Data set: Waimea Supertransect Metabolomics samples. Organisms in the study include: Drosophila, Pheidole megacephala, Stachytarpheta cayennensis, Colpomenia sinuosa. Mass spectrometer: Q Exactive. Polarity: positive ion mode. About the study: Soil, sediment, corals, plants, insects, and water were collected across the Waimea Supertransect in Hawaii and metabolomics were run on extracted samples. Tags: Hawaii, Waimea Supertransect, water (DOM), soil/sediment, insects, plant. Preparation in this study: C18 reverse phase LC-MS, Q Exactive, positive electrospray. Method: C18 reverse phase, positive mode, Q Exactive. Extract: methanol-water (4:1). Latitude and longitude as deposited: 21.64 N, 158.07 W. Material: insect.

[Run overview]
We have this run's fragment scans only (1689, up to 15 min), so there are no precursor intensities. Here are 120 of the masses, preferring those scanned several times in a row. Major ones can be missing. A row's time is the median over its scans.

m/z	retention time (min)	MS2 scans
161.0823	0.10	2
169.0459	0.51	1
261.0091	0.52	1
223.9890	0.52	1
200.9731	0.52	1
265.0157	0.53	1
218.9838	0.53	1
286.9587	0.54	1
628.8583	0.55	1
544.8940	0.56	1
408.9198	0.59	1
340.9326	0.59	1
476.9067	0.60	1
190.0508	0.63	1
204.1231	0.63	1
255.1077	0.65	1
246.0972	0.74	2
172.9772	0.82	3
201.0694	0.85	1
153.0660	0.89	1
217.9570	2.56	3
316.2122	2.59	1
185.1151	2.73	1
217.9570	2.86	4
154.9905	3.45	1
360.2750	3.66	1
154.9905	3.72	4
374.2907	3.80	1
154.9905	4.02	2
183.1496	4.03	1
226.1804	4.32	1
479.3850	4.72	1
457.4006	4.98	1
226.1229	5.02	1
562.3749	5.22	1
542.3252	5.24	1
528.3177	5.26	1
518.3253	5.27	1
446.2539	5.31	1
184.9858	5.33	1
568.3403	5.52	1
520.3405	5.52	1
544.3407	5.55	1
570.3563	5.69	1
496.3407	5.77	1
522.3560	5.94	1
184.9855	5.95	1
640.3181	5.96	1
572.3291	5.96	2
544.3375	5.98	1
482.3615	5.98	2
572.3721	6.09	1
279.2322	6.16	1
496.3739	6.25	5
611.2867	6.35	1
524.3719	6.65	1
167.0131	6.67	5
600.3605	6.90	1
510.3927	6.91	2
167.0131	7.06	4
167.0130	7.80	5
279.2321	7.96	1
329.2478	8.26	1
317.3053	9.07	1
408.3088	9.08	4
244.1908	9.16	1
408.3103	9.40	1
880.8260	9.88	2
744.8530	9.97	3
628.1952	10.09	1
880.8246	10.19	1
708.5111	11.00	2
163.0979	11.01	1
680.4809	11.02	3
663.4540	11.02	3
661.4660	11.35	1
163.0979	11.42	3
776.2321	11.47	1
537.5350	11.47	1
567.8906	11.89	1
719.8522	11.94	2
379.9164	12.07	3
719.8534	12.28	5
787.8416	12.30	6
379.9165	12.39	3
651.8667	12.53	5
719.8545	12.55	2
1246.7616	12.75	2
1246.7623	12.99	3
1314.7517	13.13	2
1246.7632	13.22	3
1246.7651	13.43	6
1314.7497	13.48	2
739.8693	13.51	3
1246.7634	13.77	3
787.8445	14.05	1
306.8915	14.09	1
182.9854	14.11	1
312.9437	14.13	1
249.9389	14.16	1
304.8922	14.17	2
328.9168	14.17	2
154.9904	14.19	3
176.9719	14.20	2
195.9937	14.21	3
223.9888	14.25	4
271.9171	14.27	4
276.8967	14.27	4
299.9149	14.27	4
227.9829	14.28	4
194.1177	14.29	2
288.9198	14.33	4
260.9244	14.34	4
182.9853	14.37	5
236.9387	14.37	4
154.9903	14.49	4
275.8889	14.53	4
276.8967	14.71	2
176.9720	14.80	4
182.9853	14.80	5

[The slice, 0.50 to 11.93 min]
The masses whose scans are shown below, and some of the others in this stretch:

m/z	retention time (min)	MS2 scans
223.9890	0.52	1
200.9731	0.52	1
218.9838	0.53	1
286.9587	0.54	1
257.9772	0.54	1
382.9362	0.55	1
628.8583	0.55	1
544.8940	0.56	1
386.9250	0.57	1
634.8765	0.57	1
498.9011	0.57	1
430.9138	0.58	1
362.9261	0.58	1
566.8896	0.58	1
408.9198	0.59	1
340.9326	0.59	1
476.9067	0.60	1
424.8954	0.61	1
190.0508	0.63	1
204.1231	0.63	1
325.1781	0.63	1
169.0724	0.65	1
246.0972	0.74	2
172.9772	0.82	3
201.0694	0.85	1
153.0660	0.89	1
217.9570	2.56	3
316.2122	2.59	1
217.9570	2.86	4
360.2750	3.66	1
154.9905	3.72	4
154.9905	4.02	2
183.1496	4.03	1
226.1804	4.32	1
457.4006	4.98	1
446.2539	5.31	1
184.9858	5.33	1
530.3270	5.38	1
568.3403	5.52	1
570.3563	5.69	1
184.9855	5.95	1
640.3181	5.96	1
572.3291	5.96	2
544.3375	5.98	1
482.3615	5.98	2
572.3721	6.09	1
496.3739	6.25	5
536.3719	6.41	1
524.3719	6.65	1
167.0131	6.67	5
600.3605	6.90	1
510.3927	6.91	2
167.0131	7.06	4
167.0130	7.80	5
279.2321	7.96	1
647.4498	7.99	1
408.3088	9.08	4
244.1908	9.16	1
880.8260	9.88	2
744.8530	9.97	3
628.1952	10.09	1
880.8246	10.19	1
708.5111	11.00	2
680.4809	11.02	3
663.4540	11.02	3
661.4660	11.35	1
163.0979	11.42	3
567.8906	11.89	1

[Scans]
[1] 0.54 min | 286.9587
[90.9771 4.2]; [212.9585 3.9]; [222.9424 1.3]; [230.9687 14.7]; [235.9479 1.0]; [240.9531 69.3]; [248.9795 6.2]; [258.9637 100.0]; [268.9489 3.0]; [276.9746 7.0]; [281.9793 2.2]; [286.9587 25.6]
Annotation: Likely inorganic or metal-containing ion.

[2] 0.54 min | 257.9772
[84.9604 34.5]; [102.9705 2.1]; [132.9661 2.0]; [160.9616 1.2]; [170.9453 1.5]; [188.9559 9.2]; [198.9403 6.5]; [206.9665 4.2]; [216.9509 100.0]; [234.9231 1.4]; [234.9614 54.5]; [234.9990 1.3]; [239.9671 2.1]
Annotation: Likely inorganic or metal-containing ion.

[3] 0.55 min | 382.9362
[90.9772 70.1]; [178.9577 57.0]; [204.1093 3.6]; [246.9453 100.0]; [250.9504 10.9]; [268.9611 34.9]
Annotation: Likely inorganic or metal-containing ion.

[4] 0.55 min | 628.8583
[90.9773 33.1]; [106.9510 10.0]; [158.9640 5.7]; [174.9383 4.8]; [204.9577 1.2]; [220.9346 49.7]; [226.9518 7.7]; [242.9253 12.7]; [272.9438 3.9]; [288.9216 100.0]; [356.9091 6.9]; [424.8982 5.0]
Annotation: Likely inorganic or metal-containing ion.

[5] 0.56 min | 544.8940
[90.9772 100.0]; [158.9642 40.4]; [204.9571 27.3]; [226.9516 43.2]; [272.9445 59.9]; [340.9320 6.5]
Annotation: Likely inorganic or metal-containing ion.

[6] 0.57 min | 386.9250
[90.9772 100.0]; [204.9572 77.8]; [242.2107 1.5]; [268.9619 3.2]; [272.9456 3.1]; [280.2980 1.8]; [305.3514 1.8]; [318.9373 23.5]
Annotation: Likely inorganic or metal-containing ion.

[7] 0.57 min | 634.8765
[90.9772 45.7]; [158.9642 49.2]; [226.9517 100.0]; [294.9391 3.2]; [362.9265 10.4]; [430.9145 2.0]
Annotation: Likely salt cluster ion.

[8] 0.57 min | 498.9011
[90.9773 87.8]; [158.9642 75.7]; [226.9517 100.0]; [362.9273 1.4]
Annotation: Likely salt cluster ion.

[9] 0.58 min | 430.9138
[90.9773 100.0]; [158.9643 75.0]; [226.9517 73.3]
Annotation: Likely salt cluster ion.

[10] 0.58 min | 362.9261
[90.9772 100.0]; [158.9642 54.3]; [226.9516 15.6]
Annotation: Likely salt cluster ion.

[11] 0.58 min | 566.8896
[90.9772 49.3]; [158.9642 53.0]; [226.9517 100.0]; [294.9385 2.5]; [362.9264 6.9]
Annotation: Likely salt cluster ion.

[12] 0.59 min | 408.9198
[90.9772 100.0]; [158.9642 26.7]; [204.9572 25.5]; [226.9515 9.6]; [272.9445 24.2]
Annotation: Likely inorganic or metal-containing ion.

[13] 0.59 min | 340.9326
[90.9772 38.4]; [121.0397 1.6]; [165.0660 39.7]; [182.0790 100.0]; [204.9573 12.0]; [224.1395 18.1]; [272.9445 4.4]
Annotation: Likely inorganic or metal-containing ion. A better scan would help confirm this.

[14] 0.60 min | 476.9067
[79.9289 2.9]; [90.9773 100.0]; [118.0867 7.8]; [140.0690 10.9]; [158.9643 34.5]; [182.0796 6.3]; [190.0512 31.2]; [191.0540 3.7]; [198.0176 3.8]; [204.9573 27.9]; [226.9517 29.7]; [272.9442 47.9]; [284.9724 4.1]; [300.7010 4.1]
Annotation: Likely inorganic or metal-containing ion.

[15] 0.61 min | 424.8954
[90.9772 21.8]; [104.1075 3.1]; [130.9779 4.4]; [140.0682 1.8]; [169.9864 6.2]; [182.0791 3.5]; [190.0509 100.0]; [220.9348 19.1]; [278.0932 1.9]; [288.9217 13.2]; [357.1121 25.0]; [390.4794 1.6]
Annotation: Likely inorganic or metal-containing ion. A better scan would help confirm this.

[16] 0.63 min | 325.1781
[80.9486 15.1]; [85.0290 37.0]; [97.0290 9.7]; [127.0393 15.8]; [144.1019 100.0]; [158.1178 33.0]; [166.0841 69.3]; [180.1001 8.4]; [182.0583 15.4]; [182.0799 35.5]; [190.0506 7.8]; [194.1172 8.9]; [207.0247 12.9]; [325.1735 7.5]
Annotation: No annotation.

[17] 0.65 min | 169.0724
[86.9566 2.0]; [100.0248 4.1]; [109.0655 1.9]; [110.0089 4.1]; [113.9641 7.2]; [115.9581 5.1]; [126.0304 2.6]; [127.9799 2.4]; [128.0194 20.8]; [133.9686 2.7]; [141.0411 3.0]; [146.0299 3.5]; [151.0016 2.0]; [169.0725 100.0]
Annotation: Precursor loses C2H4 to 141.0411.

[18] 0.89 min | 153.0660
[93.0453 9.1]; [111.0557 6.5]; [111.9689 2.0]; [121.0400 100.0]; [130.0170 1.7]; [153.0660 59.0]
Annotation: Likely formula C7H8N2O2 ([M+H]+, ion C7H9N2O2+).
Structure candidates for C7H8N2O2 [M+H]+, most likely first:
methyl 3-(1H-imidazol-4-yl)prop-2-enoate, COC(=O)C=Cc1c[nH]cn1, p=0.33
methyl 3-aminopyridine-4-carboxylate, COC(=O)c1ccncc1N, p=0.11
methyl 1H-diazepine-5-carboxylate, COC(=O)C1=CC=NNC=C1, p=0.10
not listed, p=0.46
Peak formulas, by exact mass:
m/z 153.0660 C7H9N2O2+ (precursor)
m/z 121.0400 C6H5N2O+ (loss of CH4O)
m/z 111.0557 C5H7N2O+ (loss of C2H2O)
m/z 93.0453 C5H5N2+ (loss of C2H4O2)

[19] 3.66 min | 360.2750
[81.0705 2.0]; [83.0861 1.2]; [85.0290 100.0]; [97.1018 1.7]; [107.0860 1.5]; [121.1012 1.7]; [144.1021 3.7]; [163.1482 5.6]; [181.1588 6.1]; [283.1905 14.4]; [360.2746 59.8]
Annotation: [M+H]+ of CAR 12:0;O, C19H37NO5 (rule-based lipid annotation). Only the carbons, unsaturation and extra oxygens of the chain are known.
Peak formulas, by exact mass:
m/z 360.2746 C19H38NO5+ (precursor)
m/z 181.1588 C12H21O+ (loss of C7H17NO4)
m/z 163.1482 C12H19+
m/z 85.0290 C4H5O2+

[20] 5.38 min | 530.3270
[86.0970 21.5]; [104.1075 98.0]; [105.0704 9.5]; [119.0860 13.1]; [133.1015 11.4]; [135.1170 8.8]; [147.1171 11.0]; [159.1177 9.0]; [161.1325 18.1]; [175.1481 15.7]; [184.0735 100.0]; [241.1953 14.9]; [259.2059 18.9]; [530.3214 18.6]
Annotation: LPC 19:4, C27H48NO7P, [M+H]+; lysophosphatidylcholine by its class-specific fragments.
Peak formulas, by exact mass:
m/z 530.3214 C27H49NO7P+ (precursor)
m/z 259.2059 C18H27O+
m/z 241.1953 C18H25+
m/z 184.0735 C5H15NO4P+
m/z 175.1481 C13H19+
m/z 161.1325 C12H17+
m/z 159.1177 C12H15+
m/z 147.1171 C11H15+
m/z 135.1170 C10H15+
m/z 133.1015 C10H13+
m/z 119.0860 C9H11+
m/z 105.0704 C8H9+
m/z 104.1075 C5H14NO+
m/z 86.0970 C5H12N+

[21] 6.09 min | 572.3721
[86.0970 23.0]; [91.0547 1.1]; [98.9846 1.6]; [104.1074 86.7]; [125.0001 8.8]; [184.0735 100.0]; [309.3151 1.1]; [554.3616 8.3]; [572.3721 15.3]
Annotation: LPC 22:4, C30H54NO7P, [M+H]+; lysophosphatidylcholine by its class-specific fragments. The chain is known only by its carbons and double bonds.
Peak formulas, by exact mass:
m/z 572.3721 C30H55NO7P+ (precursor)
m/z 554.3616 C30H53NO6P+ (loss of H2O)
m/z 184.0735 C5H15NO4P+
m/z 125.0001 C2H6O4P+
m/z 104.1074 C5H14NO+
m/z 86.0970 C5H12N+

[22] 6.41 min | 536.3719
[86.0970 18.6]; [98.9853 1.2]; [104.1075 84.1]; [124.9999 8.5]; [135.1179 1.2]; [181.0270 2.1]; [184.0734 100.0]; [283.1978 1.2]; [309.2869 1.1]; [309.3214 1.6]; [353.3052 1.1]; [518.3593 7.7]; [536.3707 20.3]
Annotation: Level 3: LPC 19:1 | C27H54NO7P | [M+H]+.
Peak formulas, by exact mass:
m/z 536.3707 C27H55NO7P+ (precursor)
m/z 184.0734 C5H15NO4P+
m/z 124.9999 C2H6O4P+
m/z 104.1075 C5H14NO+
m/z 86.0970 C5H12N+

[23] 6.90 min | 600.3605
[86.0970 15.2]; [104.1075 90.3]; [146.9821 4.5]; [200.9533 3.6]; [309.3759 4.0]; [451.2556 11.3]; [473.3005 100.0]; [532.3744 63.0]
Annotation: No confident match or formula.

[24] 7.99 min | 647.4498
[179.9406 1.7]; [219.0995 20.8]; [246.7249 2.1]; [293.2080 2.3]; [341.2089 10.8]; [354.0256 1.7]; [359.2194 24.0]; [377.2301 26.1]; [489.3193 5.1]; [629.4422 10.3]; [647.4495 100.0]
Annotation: Likely formula C36H64O8 ([M+Na]+, ion C36H64NaO8+). Class: Fatty Acyls.
Structure candidates for C36H64O8 [M+Na]+, most likely first:
CCCCCCCCCCCCC(=O)OCC(CO)OC(=O)CCCC=CCC1C(O)CC(O)C1C=CC(O)CCCCC, p=0.20
CCCCCC(O)C=CC1C(O)CC(=O)C1CCCCCCC(=O)OC(CO)COC(=O)CCCCCCCCCC(C)C, p=0.09
CCCCCC(O)C=CC1C(O)CC(O)C1CC=CCCCC(=O)OC(CO)COC(=O)CCCCCCCCC(C)CC, p=0.08
CCCCCCCCCCCCOCC(=O)OCCOC(=O)CCCCCCC1C(=O)CC(O)C1C=CC(O)CCCCC, p=0.04
CCCCCCCCCCCCC(=O)OC(CO)COC(=O)CCCCCCC1C(O)CC(=O)C1C=CC(O)CCCCC, p=0.04
not listed, p=0.55
Peak formulas, by exact mass:
m/z 647.4495 C36H64NaO8+ (precursor)
m/z 629.4422 C36H62NaO7+ (loss of H2O)
m/z 489.3193 C27H46NaO6+ (loss of C9H18O2)
m/z 377.2301 C20H34NaO5+
m/z 359.2194 C20H32NaO4+
m/z 341.2089 C20H30NaO3+
m/z 219.0995 C11H16NaO3+

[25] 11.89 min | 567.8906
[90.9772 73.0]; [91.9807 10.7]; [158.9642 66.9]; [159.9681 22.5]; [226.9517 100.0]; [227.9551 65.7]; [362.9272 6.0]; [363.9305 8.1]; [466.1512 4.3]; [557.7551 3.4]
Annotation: Likely inorganic or metal-containing ion.

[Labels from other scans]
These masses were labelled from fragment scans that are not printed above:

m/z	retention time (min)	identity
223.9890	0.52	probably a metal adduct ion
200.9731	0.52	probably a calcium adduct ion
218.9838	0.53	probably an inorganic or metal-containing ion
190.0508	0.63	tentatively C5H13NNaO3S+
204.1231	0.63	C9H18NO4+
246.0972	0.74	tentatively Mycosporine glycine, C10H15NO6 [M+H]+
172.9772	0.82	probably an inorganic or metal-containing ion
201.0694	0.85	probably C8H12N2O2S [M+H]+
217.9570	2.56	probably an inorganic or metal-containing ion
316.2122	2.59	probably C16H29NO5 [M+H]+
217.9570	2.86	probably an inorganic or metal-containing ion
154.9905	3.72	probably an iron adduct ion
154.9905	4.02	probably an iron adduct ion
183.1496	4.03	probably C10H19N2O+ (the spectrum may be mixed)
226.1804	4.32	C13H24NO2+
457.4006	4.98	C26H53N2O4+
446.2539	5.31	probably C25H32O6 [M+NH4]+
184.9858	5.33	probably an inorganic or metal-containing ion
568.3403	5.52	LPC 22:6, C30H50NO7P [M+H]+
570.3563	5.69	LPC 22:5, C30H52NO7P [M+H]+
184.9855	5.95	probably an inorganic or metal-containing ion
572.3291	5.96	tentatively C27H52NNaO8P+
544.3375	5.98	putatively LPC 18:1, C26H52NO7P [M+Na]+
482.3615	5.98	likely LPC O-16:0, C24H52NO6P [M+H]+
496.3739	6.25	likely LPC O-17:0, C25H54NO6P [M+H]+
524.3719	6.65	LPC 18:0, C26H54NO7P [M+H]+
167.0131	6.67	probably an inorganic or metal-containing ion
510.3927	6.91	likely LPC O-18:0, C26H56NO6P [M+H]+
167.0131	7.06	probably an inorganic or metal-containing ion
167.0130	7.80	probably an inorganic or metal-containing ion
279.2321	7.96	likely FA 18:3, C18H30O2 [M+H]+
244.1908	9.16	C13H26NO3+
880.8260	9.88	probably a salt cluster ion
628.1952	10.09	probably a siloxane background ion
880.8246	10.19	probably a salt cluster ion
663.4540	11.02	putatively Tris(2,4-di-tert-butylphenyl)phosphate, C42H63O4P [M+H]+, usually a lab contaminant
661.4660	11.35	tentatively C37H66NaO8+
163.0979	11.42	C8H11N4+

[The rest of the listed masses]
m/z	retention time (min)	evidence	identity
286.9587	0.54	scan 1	probably an inorganic or metal-containing ion
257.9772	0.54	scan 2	probably an inorganic or metal-containing ion
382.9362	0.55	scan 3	probably an inorganic or metal-containing ion
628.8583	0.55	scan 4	probably an inorganic or metal-containing ion
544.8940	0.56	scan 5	probably an inorganic or metal-containing ion
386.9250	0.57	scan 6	probably an inorganic or metal-containing ion
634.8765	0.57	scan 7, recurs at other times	probably a salt cluster ion (perhaps background, or a peak's tail)
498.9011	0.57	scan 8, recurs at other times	probably a salt cluster ion (perhaps background, or a peak's tail)
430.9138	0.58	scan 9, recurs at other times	probably a salt cluster ion (perhaps background, or a peak's tail)
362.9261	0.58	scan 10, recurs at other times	probably a salt cluster ion (perhaps background, or a peak's tail)
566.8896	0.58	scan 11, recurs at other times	probably a salt cluster ion (perhaps background, or a peak's tail)
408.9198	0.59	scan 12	probably an inorganic or metal-containing ion
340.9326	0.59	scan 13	probably an inorganic or metal-containing ion
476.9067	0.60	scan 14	probably an inorganic or metal-containing ion
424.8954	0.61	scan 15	probably an inorganic or metal-containing ion
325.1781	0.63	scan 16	unknown
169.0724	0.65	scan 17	unknown
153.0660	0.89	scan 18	probably C7H8N2O2 [M+H]+
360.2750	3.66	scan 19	CAR 12:0;O, C19H37NO5 [M+H]+
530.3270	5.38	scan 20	LPC 19:4, C27H48NO7P [M+H]+
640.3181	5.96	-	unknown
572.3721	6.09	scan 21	LPC 22:4, C30H54NO7P [M+H]+
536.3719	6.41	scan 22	LPC 19:1, C27H54NO7P [M+H]+
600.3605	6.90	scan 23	unknown
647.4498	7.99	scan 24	probably C36H64O8 [M+Na]+
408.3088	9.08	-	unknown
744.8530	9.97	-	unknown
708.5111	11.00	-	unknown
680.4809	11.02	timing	probably [M+NH4]+ of the molecule that gives 663.4540 (putatively Tris(2,4-di-tert-butylphenyl)phosphate), usually a lab contaminant
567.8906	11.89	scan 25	probably an inorganic or metal-containing ion

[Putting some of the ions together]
- At 11.02 min, 2 masses probably come from one molecule, putatively Tris(2,4-di-tert-butylphenyl)phosphate (C42H63O4P), usually a lab contaminant: 663.4540 [M+H]+ and 680.4809 [M+NH4]+.